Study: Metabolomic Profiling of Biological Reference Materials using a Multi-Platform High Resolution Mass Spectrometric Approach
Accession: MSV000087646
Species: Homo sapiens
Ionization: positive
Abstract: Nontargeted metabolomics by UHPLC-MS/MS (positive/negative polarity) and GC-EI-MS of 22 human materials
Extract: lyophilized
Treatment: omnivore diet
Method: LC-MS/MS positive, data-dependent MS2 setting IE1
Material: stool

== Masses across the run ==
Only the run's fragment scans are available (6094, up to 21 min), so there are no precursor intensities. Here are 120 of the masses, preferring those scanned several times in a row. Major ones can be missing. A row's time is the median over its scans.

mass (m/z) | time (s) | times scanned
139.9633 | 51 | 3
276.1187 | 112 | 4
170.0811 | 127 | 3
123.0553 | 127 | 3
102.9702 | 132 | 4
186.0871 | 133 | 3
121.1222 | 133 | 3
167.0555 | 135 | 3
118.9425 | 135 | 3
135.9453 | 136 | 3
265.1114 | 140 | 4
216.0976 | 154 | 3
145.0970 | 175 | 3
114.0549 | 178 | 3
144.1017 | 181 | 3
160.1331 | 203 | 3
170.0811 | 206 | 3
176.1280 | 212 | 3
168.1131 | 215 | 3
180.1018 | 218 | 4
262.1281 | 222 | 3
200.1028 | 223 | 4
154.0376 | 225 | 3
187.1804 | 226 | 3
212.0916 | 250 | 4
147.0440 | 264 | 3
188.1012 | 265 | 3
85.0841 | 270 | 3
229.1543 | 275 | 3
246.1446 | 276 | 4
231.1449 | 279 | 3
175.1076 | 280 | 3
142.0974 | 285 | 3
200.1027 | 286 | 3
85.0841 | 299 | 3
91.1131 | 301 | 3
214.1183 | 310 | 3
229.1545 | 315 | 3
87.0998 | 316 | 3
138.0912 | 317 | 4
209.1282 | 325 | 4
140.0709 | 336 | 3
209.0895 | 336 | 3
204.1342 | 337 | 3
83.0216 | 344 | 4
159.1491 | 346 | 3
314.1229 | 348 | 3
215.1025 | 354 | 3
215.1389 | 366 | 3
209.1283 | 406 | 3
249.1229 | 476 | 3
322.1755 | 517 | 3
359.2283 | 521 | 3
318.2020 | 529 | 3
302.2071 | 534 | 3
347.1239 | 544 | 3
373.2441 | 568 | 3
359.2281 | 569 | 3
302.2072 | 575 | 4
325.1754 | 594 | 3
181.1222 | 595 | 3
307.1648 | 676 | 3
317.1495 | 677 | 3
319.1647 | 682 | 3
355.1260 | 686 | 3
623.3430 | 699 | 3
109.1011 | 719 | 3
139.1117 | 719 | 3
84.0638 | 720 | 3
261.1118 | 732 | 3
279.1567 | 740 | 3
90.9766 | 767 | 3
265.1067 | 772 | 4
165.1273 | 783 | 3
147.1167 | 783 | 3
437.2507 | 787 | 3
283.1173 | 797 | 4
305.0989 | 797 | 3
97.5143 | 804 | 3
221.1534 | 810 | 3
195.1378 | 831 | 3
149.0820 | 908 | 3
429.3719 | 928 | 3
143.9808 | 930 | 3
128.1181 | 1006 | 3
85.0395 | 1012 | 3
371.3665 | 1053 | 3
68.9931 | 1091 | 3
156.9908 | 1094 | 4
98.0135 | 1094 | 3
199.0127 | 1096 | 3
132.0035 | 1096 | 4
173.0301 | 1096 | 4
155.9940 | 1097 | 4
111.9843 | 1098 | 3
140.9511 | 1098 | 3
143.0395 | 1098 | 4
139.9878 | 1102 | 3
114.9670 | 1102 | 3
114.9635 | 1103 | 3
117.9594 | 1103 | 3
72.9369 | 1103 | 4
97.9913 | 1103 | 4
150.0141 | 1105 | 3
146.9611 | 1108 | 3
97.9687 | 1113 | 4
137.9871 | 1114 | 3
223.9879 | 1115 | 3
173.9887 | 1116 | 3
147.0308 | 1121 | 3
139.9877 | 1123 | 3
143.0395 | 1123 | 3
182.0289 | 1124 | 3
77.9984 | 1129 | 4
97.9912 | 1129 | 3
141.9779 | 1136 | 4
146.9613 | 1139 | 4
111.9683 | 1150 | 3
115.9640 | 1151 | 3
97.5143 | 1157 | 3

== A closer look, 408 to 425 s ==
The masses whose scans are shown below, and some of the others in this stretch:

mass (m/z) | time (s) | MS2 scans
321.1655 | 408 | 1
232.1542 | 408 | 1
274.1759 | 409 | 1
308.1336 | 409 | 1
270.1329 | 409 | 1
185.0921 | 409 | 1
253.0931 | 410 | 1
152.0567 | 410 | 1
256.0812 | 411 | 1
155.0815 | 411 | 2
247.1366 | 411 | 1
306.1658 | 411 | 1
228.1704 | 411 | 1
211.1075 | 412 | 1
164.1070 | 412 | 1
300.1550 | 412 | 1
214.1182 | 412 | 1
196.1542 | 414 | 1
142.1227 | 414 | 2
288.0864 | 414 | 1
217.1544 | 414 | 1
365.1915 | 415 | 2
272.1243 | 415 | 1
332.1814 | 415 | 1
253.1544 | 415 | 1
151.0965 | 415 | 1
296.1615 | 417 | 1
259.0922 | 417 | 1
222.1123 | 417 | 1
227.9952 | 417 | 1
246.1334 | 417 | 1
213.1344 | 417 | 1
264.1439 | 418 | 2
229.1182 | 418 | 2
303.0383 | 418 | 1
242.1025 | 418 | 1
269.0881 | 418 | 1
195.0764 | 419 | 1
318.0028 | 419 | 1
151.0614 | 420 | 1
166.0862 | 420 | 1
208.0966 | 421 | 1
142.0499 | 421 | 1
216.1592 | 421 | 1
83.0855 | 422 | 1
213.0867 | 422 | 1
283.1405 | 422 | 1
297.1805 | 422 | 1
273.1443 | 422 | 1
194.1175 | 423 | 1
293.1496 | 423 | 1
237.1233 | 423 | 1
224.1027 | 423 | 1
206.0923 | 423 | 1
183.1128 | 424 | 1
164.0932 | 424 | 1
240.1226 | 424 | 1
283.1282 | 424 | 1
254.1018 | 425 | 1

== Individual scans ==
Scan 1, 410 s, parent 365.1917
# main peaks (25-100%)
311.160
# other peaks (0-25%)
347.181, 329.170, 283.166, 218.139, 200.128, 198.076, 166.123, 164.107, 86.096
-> Likely formula C15H28N2O8 ([M+H]+, ion C15H29N2O8+).
Fragment ions: 347.181 = C15H27N2O7+ (H2O lost); 329.170 = C15H25N2O6+ (2 H2O lost); 311.160 = C15H23N2O5+ (3 H2O lost); 283.166 = C14H23N2O4+; 218.139 = C10H20NO4+; 200.128 = C10H18NO3+; 198.076 = C9H12NO4+; 166.123 = C10H16NO+; 164.107 = C10H14NO+; 86.096 = C5H12N+

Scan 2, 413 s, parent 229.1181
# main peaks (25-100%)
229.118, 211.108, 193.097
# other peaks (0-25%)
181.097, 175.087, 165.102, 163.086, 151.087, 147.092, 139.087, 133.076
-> Likely formula C10H16N2O4 ([M+H]+, ion C10H17N2O4+).
Fragment ions: 229.118 = precursor; 211.108 = C10H15N2O3+ (H2O lost); 193.097 = C10H13N2O2+ (2 H2O lost); 181.097 = C9H13N2O2+ (CH4O2 lost); 175.087 = C10H11N2O+ (3 H2O lost); 165.102 = C9H13N2O+ (CH2O2 + H2O lost); 163.086 = C9H11N2O+; 151.087 = C8H11N2O+ (C2H6O3 lost); 147.092 = C9H11N2+; 139.087 = C7H11N2O+ (C3H6O3 lost); 133.076 = C8H9N2+

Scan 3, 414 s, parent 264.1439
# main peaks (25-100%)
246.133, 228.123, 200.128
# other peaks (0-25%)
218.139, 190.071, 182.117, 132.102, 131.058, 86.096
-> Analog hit: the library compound | CC(C)CC(NC(C=O)C(O)C(O)C(O)CO)C(=O)O | [M+H]+ | delta -30.0106 | -CH2O. That gives C11H21NO6 ([M+H]+). The scaffold is a hypothesis.
Fragment ions: 246.133 = C11H20NO5+ (H2O lost); 228.123 = C11H18NO4+ (2 H2O lost); 218.139 = C10H20NO4+ (CH2O2 lost); 200.128 = C10H18NO3+ (CH2O2 + H2O lost); 190.071 = C7H12NO5+ (C4H10O lost); 182.117 = C10H16NO2+; 132.102 = C6H14NO2+; 86.096 = C5H12N+

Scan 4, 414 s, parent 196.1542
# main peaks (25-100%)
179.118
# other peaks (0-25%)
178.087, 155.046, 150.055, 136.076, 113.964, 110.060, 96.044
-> Unassigned.

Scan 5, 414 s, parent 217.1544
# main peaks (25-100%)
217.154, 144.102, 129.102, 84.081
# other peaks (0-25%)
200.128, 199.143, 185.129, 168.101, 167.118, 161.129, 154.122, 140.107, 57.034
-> Likely formula C10H20N2O3 ([M+H]+, ion C10H21N2O3+).
Fragment ions: 217.154 = precursor; 200.128 = C10H18NO3+ (NH3 lost); 199.143 = C10H19N2O2+ (H2O lost); 185.129 = C9H17N2O2+ (CH4O lost); 168.101 = C9H14NO2+; 167.118 = C9H15N2O+; 161.129 = C7H17N2O2+ (C3H4O lost); 154.122 = C9H16NO+ (CH5NO2 lost); 144.102 = C7H14NO2+ (C3H7NO lost); 140.107 = C8H14NO+ (C2H7NO2 lost); 129.102 = C6H13N2O+ (C4H8O2 lost); 84.081 = C5H10N+; 57.034 = C3H5O+

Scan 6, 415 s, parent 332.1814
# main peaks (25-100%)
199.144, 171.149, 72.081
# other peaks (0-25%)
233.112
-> Likely formula C14H25N3O6 ([M+H]+, ion C14H26N3O6+).
Fragment ions: 199.144 = C10H19N2O2+; 171.149 = C9H19N2O+; 72.081 = C4H10N+
Chance of each structure for C14H25N3O6 [M+H]+: 48% Val-Val-Asp, CC(C)C(N)C(=O)NC(C(=O)NC(CC(=O)O)C(=O)O)C(C)C; 52% other

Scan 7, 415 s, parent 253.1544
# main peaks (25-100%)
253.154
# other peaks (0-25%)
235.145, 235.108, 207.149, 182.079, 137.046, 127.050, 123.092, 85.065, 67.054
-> Composition C13H21N2O3+; not identified further.
Fragment ions: 253.154 = precursor; 235.145 = C13H19N2O2+ (H2O lost); 207.149 = C12H19N2O+ (CH2O2 lost); 127.050 = C5H7N2O2+; 123.092 = C7H11N2+; 85.065 = C5H9O+; 67.054 = C5H7+

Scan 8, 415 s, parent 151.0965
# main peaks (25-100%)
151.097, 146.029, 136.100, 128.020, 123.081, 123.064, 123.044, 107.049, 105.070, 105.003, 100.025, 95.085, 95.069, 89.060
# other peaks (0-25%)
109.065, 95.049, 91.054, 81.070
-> [M+H]+ of C6H14O4; best candidate, uncertain: Triethylene glycol, OCCOCCOCCO.

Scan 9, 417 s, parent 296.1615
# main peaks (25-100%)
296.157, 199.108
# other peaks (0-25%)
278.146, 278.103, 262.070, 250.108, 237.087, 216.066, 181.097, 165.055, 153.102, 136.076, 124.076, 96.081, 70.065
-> Small ions: 153.102 C8H13N2O+, 124.076 C7H10NO+, 96.081 C6H10N+, 70.065 C4H8N+.

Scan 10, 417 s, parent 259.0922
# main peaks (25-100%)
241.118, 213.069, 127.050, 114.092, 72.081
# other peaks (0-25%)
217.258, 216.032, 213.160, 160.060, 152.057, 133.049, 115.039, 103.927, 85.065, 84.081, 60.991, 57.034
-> Likely formula C10H14N2O6 ([M+H]+, ion C10H15N2O6+).
Fragment ions: 160.060 = C6H10NO4+ (C4H5NO2 lost); 152.057 = C7H8N2O2+•; 133.049 = C5H9O4+; 127.050 = C5H7N2O2+; 115.039 = C5H7O3+; 114.092 = C6H12NO+; 85.065 = C5H9O+; 84.081 = C5H10N+; 72.081 = C4H10N+; 57.034 = C3H5O+

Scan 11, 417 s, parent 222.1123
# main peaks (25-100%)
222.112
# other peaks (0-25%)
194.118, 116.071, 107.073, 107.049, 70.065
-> Likely formula C12H15NO3 ([M+H]+, ion C12H16NO3+).
Fragment ions: 222.112 = precursor; 194.118 = C11H16NO2+ (CO lost); 116.071 = C5H10NO2+; 107.049 = C7H7O+; 70.065 = C4H8N+

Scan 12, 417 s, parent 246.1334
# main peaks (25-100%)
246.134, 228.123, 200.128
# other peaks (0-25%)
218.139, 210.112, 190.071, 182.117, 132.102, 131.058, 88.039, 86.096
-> Appears at about the same time as scan 3, and the two masses fit one molecule, C11H21NO6, as [M+H]+ there and [M+H-H2O]+ here. The ion is then C11H20NO5+.
Fragment ions: 246.134 = precursor; 228.123 = C11H18NO4+ (H2O lost); 218.139 = C10H20NO4+ (CO lost); 210.112 = C11H16NO3+ (2 H2O lost); 200.128 = C10H18NO3+ (CH2O2 lost); 190.071 = C7H12NO5+ (C4H8 lost); 182.117 = C10H16NO2+ (CH2O2 + H2O lost); 132.102 = C6H14NO2+; 88.039 = C3H6NO2+; 86.096 = C5H12N+

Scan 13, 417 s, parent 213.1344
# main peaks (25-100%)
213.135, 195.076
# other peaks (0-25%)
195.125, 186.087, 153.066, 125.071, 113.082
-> Composition C9H17N4O2+; not identified further. This ion alone may not settle the call.

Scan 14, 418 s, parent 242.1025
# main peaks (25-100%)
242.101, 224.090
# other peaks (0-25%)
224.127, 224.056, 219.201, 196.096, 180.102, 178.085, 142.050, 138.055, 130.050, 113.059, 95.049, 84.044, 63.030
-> Best ion formula, uncertain: C11H16NO5+.

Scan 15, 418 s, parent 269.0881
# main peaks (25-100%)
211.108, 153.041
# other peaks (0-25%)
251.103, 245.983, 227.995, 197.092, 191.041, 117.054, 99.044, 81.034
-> Likely formula C10H12N4O5 ([M+H]+, ion C10H13N4O5+). This scan alone may not settle the call.
Fragment ions: 197.092 = C9H13N2O3+ (CN2O2 lost); 191.041 = C4H7N4O5+ (C6H6 lost); 153.041 = C5H5N4O2+; 117.054 = C5H9O3+; 99.044 = C5H7O2+; 81.034 = C5H5O+
Chance of each structure for C10H12N4O5 [M+H]+: 31% Allopurinol riboside, OCC1OC(n2ncc3c(O)ncnc32)C(O)C1O; 9% Inosine, O=c1nc[nH]c2c1ncn2C1OC(CO)C(O)C1O; 60% other

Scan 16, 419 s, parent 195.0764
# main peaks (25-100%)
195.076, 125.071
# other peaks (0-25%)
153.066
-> Composition C9H11N2O3+; not identified further.
Fragment ions: 195.076 = precursor; 153.066 = C7H9N2O2+ (C2H2O lost); 125.071 = C6H9N2O+ (C3H2O2 lost)

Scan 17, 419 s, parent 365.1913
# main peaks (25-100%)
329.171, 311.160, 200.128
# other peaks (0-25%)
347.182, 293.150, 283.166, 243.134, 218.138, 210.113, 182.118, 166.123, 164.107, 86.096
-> Likely formula C15H28N2O8 ([M+H]+, ion C15H29N2O8+).
Fragment ions: 347.182 = C15H27N2O7+ (H2O lost); 329.171 = C15H25N2O6+ (2 H2O lost); 311.160 = C15H23N2O5+ (3 H2O lost); 293.150 = C15H21N2O4+; 243.134 = C11H19N2O4+; 218.138 = C10H20NO4+; 200.128 = C10H18NO3+; 182.118 = C10H16NO2+; 166.123 = C10H16NO+; 164.107 = C10H14NO+; 86.096 = C5H12N+

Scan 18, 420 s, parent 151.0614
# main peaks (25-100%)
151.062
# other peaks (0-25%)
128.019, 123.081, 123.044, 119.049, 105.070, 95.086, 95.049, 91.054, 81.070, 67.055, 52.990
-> Best ion formula, uncertain: C6H7N4O+. The call may need more than this one scan.

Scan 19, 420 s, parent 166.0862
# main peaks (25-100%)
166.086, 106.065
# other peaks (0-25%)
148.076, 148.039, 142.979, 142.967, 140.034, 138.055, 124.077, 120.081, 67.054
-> Composition C9H12NO2+; not identified further.
Fragment ions: 166.086 = precursor; 148.076 = C9H10NO+ (H2O lost); 138.055 = C7H8NO2+ (C2H4 lost); 120.081 = C8H10N+ (CH2O2 lost); 106.065 = C7H8N+ (C2H4O2 lost); 67.054 = C5H7+ (C4H5NO2 lost)

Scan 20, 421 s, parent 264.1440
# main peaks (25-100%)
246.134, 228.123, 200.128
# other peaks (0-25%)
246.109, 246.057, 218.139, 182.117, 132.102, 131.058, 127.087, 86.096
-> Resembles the [M+H]+ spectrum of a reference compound (CC(C)CC(NC(C=O)C(O)C(O)C(O)CO)C(=O)O, m/z 294.1547); the precursor differs by -CH2O. Likely C11H21NO6, observed as [M+H]+. The formula is firmer than the structure.
Fragment ions: 246.134 = C11H20NO5+ (H2O lost); 228.123 = C11H18NO4+ (2 H2O lost); 218.139 = C10H20NO4+ (CH2O2 lost); 200.128 = C10H18NO3+ (CH2O2 + H2O lost); 182.117 = C10H16NO2+; 132.102 = C6H14NO2+; 86.096 = C5H12N+

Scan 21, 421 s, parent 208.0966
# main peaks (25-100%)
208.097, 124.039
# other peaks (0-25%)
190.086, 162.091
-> Composition C11H14NO3+; not identified further.
Fragment ions: 208.097 = precursor; 190.086 = C11H12NO2+ (H2O lost); 162.091 = C10H12NO+ (CH2O2 lost); 124.039 = C6H6NO2+ (C5H8O lost)

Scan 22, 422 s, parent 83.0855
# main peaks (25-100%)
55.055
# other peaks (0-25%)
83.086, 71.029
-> Composition C6H11+; not identified further.
Fragment ions: 83.086 = precursor; 55.055 = C4H7+ (C2H4 lost)

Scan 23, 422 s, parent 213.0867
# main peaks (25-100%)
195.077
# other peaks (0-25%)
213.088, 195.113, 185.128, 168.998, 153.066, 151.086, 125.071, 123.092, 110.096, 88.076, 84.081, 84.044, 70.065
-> Tentatively O=C(O)CC1NC(=O)C2CCCN2C1=O or a related isomer (C9H12N2O4, [M+H]+).
Fragment ions: 213.088 = precursor; 195.077 = C9H11N2O3+ (H2O lost); 153.066 = C7H9N2O2+ (C2H4O2 lost); 151.086 = C8H11N2O+ (CH2O3 lost); 125.071 = C6H9N2O+ (C3H4O3 lost); 123.092 = C7H11N2+ (C2H2O4 lost); 110.096 = C7H12N+; 88.076 = C4H10NO+; 84.081 = C5H10N+; 84.044 = C4H6NO+; 70.065 = C4H8N+

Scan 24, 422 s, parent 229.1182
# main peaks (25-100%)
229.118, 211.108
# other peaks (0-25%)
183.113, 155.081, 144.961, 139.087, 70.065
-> Likely formula C10H16N2O4 ([M+H]+, ion C10H17N2O4+). Class: Carboxylic acids and derivatives.
Fragment ions: 229.118 = precursor; 211.108 = C10H15N2O3+ (H2O lost); 183.113 = C9H15N2O2+ (CH2O2 lost); 155.081 = C7H11N2O2+ (C3H6O2 lost); 139.087 = C7H11N2O+ (C3H6O3 lost); 70.065 = C4H8N+
Chance of each structure for C10H16N2O4 [M+H]+: 42% O=C1C2CCCN2C(=O)CN1CC(O)CO; 58% other

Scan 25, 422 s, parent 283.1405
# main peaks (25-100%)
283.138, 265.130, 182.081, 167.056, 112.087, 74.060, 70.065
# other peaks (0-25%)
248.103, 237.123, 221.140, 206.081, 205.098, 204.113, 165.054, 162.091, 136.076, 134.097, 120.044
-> Precursor loses H2O to 265.130, H2O + NH3 to 248.103. Ranked ion formulas (unconfirmed): C12H19N4O4+ 0.73. If right, neutral C12H18N4O4, [M+H]+. Assuming C12H19N4O4+: assigned ions: 265.130 C12H17N4O3+, 248.103 C12H14N3O3+, 221.140 C11H17N4O+, 206.081 C11H12NO3+, 205.098 C11H13N2O2+, 204.113 C11H14N3O+, 182.081 C9H12NO3+, 167.056 C6H7N4O2+, 165.054 C9H9O3+, 162.091 C10H12NO+, 136.076 C8H10NO+, 134.097 C9H12N+, 120.044 C7H6NO+, 112.087 C5H10N3+, 74.060 C3H8NO+, 70.065 C4H8N+.

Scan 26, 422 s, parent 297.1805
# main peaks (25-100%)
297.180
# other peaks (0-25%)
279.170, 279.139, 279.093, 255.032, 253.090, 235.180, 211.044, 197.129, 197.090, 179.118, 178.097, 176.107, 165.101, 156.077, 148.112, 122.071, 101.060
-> Best ion formula, uncertain: C15H25N2O4+.
Fragment ions: 297.180 = precursor; 279.170 = C15H23N2O3+ (H2O lost); 235.180 = C14H23N2O+ (CH2O3 lost); 197.129 = C10H17N2O2+; 179.118 = C10H15N2O+; 176.107 = C11H14NO+; 165.101 = C9H13N2O+; 148.112 = C10H14N+; 101.060 = C5H9O2+

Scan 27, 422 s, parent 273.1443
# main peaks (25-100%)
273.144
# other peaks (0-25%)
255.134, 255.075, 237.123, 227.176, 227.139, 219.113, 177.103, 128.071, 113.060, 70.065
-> Composition C12H21N2O5+; not identified further.
Fragment ions: 273.144 = precursor; 255.134 = C12H19N2O4+ (H2O lost); 237.123 = C12H17N2O3+ (2 H2O lost); 227.139 = C11H19N2O3+ (CH2O2 lost); 219.113 = C12H15N2O2+ (3 H2O lost); 177.103 = C10H13N2O+; 128.071 = C6H10NO2+; 113.060 = C6H9O2+; 70.065 = C4H8N+

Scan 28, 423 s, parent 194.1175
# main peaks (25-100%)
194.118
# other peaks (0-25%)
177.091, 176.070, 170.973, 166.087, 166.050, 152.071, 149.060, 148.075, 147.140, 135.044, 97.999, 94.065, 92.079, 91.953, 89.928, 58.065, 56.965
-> Likely formula C11H15NO2 ([M+H]+, ion C11H16NO2+).
Fragment ions: 194.118 = precursor; 177.091 = C11H13O2+ (NH3 lost); 166.087 = C9H12NO2+ (C2H4 lost); 152.071 = C8H10NO2+ (C3H6 lost); 149.060 = C9H9O2+ (C2H7N lost); 148.075 = C9H10NO+ (C2H6O lost); 135.044 = C8H7O2+ (C3H9N lost); 94.065 = C6H8N+; 58.065 = C3H8N+
Chance of each structure for C11H15NO2 [M+H]+: 11% 1,3-Benzodioxolylbutanamine, CCC(N)Cc1ccc2c(c1)OCO2; 9% CC(N)CCc1ccc2cc1OCO2; 80% other

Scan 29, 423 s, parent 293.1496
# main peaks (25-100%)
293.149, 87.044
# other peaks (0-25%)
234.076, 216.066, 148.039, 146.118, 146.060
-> Likely formula C15H21N2O4 ([M]+, ion C15H21N2O4+).
Fragment ions: 293.149 = precursor; 234.076 = C12H12NO4+ (C3H9N lost); 216.066 = C12H10NO3+; 148.039 = C8H6NO2+; 146.118 = C7H16NO2+; 146.060 = C9H8NO+; 87.044 = C4H7O2+
Chance of each structure for C15H21N2O4 [M]+: 23% C[N+](C)(C)CCOC(=O)CC1(O)C(=O)Nc2ccccc21 (in silico); 77% other

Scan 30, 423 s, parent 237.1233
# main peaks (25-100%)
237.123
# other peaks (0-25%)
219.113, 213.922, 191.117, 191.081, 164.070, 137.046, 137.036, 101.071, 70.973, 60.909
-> Best ion formula, uncertain: C12H17N2O3+.

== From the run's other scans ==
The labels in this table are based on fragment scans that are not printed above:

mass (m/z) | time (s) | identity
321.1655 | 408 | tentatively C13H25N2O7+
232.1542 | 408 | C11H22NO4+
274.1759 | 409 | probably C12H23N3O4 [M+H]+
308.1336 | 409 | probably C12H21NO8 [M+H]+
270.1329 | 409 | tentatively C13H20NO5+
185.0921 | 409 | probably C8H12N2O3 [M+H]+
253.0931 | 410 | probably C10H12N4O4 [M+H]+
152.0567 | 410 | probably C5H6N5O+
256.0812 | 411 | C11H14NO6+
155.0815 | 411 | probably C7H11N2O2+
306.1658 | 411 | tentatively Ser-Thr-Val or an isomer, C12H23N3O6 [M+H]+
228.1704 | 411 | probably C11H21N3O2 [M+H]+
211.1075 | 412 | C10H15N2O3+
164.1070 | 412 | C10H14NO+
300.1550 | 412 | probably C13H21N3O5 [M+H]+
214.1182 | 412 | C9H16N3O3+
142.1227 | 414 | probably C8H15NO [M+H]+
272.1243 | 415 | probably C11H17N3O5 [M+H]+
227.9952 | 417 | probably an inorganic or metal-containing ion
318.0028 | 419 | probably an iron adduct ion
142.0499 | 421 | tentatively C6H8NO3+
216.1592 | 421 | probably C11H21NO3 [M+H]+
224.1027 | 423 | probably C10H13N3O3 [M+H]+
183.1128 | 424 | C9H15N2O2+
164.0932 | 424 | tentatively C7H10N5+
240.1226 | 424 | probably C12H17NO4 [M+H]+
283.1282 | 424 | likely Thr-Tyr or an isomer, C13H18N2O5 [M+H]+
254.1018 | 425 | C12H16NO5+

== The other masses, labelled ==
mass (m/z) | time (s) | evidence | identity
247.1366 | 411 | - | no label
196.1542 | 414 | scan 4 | no label
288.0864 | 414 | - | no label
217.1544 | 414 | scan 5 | probably C10H20N2O3 [M+H]+
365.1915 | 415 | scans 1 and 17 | probably C15H28N2O8 [M+H]+
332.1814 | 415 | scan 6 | probably C14H25N3O6 [M+H]+
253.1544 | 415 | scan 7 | C13H21N2O3+
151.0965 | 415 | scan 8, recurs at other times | tentatively Triethylene glycol, C6H14O4 [M+H]+, usually a lab contaminant (perhaps background, or a peak's tail)
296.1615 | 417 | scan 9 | no label
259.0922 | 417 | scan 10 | probably C10H14N2O6 [M+H]+
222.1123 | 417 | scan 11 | probably C12H15NO3 [M+H]+
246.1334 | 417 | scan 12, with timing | probably [M+H-H2O]+ of the molecule that gives 264.1439 (C11H21NO6)
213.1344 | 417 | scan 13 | probably C9H17N4O2+
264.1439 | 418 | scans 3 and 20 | probably C11H21NO6 [M+H]+
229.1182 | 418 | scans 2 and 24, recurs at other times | probably C10H16N2O4 [M+H]+ (perhaps background, or a peak's tail)
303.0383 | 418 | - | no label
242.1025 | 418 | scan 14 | tentatively C11H16NO5+
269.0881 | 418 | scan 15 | probably C10H12N4O5 [M+H]+
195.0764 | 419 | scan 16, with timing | probably [M+H-H2O]+ of the molecule that gives 213.0867 (tentatively O=C(O)CC1NC(=O)C2CCCN2C1=O or an isomer)
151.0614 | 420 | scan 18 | tentatively C6H7N4O+
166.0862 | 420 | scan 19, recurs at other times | C9H12NO2+ (perhaps background, or a peak's tail)
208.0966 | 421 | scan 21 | C11H14NO3+
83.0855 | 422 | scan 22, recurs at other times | C6H11+ (perhaps background, or a peak's tail)
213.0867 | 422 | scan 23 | tentatively O=C(O)CC1NC(=O)C2CCCN2C1=O or an isomer, C9H12N2O4 [M+H]+
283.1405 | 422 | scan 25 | no label
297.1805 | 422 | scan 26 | tentatively C15H25N2O4+
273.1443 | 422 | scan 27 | C12H21N2O5+
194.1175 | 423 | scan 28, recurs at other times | probably C11H15NO2 [M+H]+ (perhaps background, or a peak's tail)
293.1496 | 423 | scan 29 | probably C15H21N2O4 [M]+
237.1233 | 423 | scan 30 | tentatively C12H17N2O3+
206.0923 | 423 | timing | probably [M+H-H2O]+ of the molecule that gives 224.1027 (C10H13N3O3)

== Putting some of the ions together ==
- At 418 s, 2 masses probably come from one molecule, C11H21NO6: 264.1439 [M+H]+ and 246.1334 [M+H-H2O]+.
- At 422 s, 2 masses probably come from one molecule, tentatively O=C(O)CC1NC(=O)C2CCCN2C1=O or an isomer (C9H12N2O4): 213.0867 [M+H]+ and 195.0764 [M+H-H2O]+.
- At 423 s, 2 masses probably come from one molecule, C10H13N3O3: 224.1027 [M+H]+ and 206.0923 [M+H-H2O]+.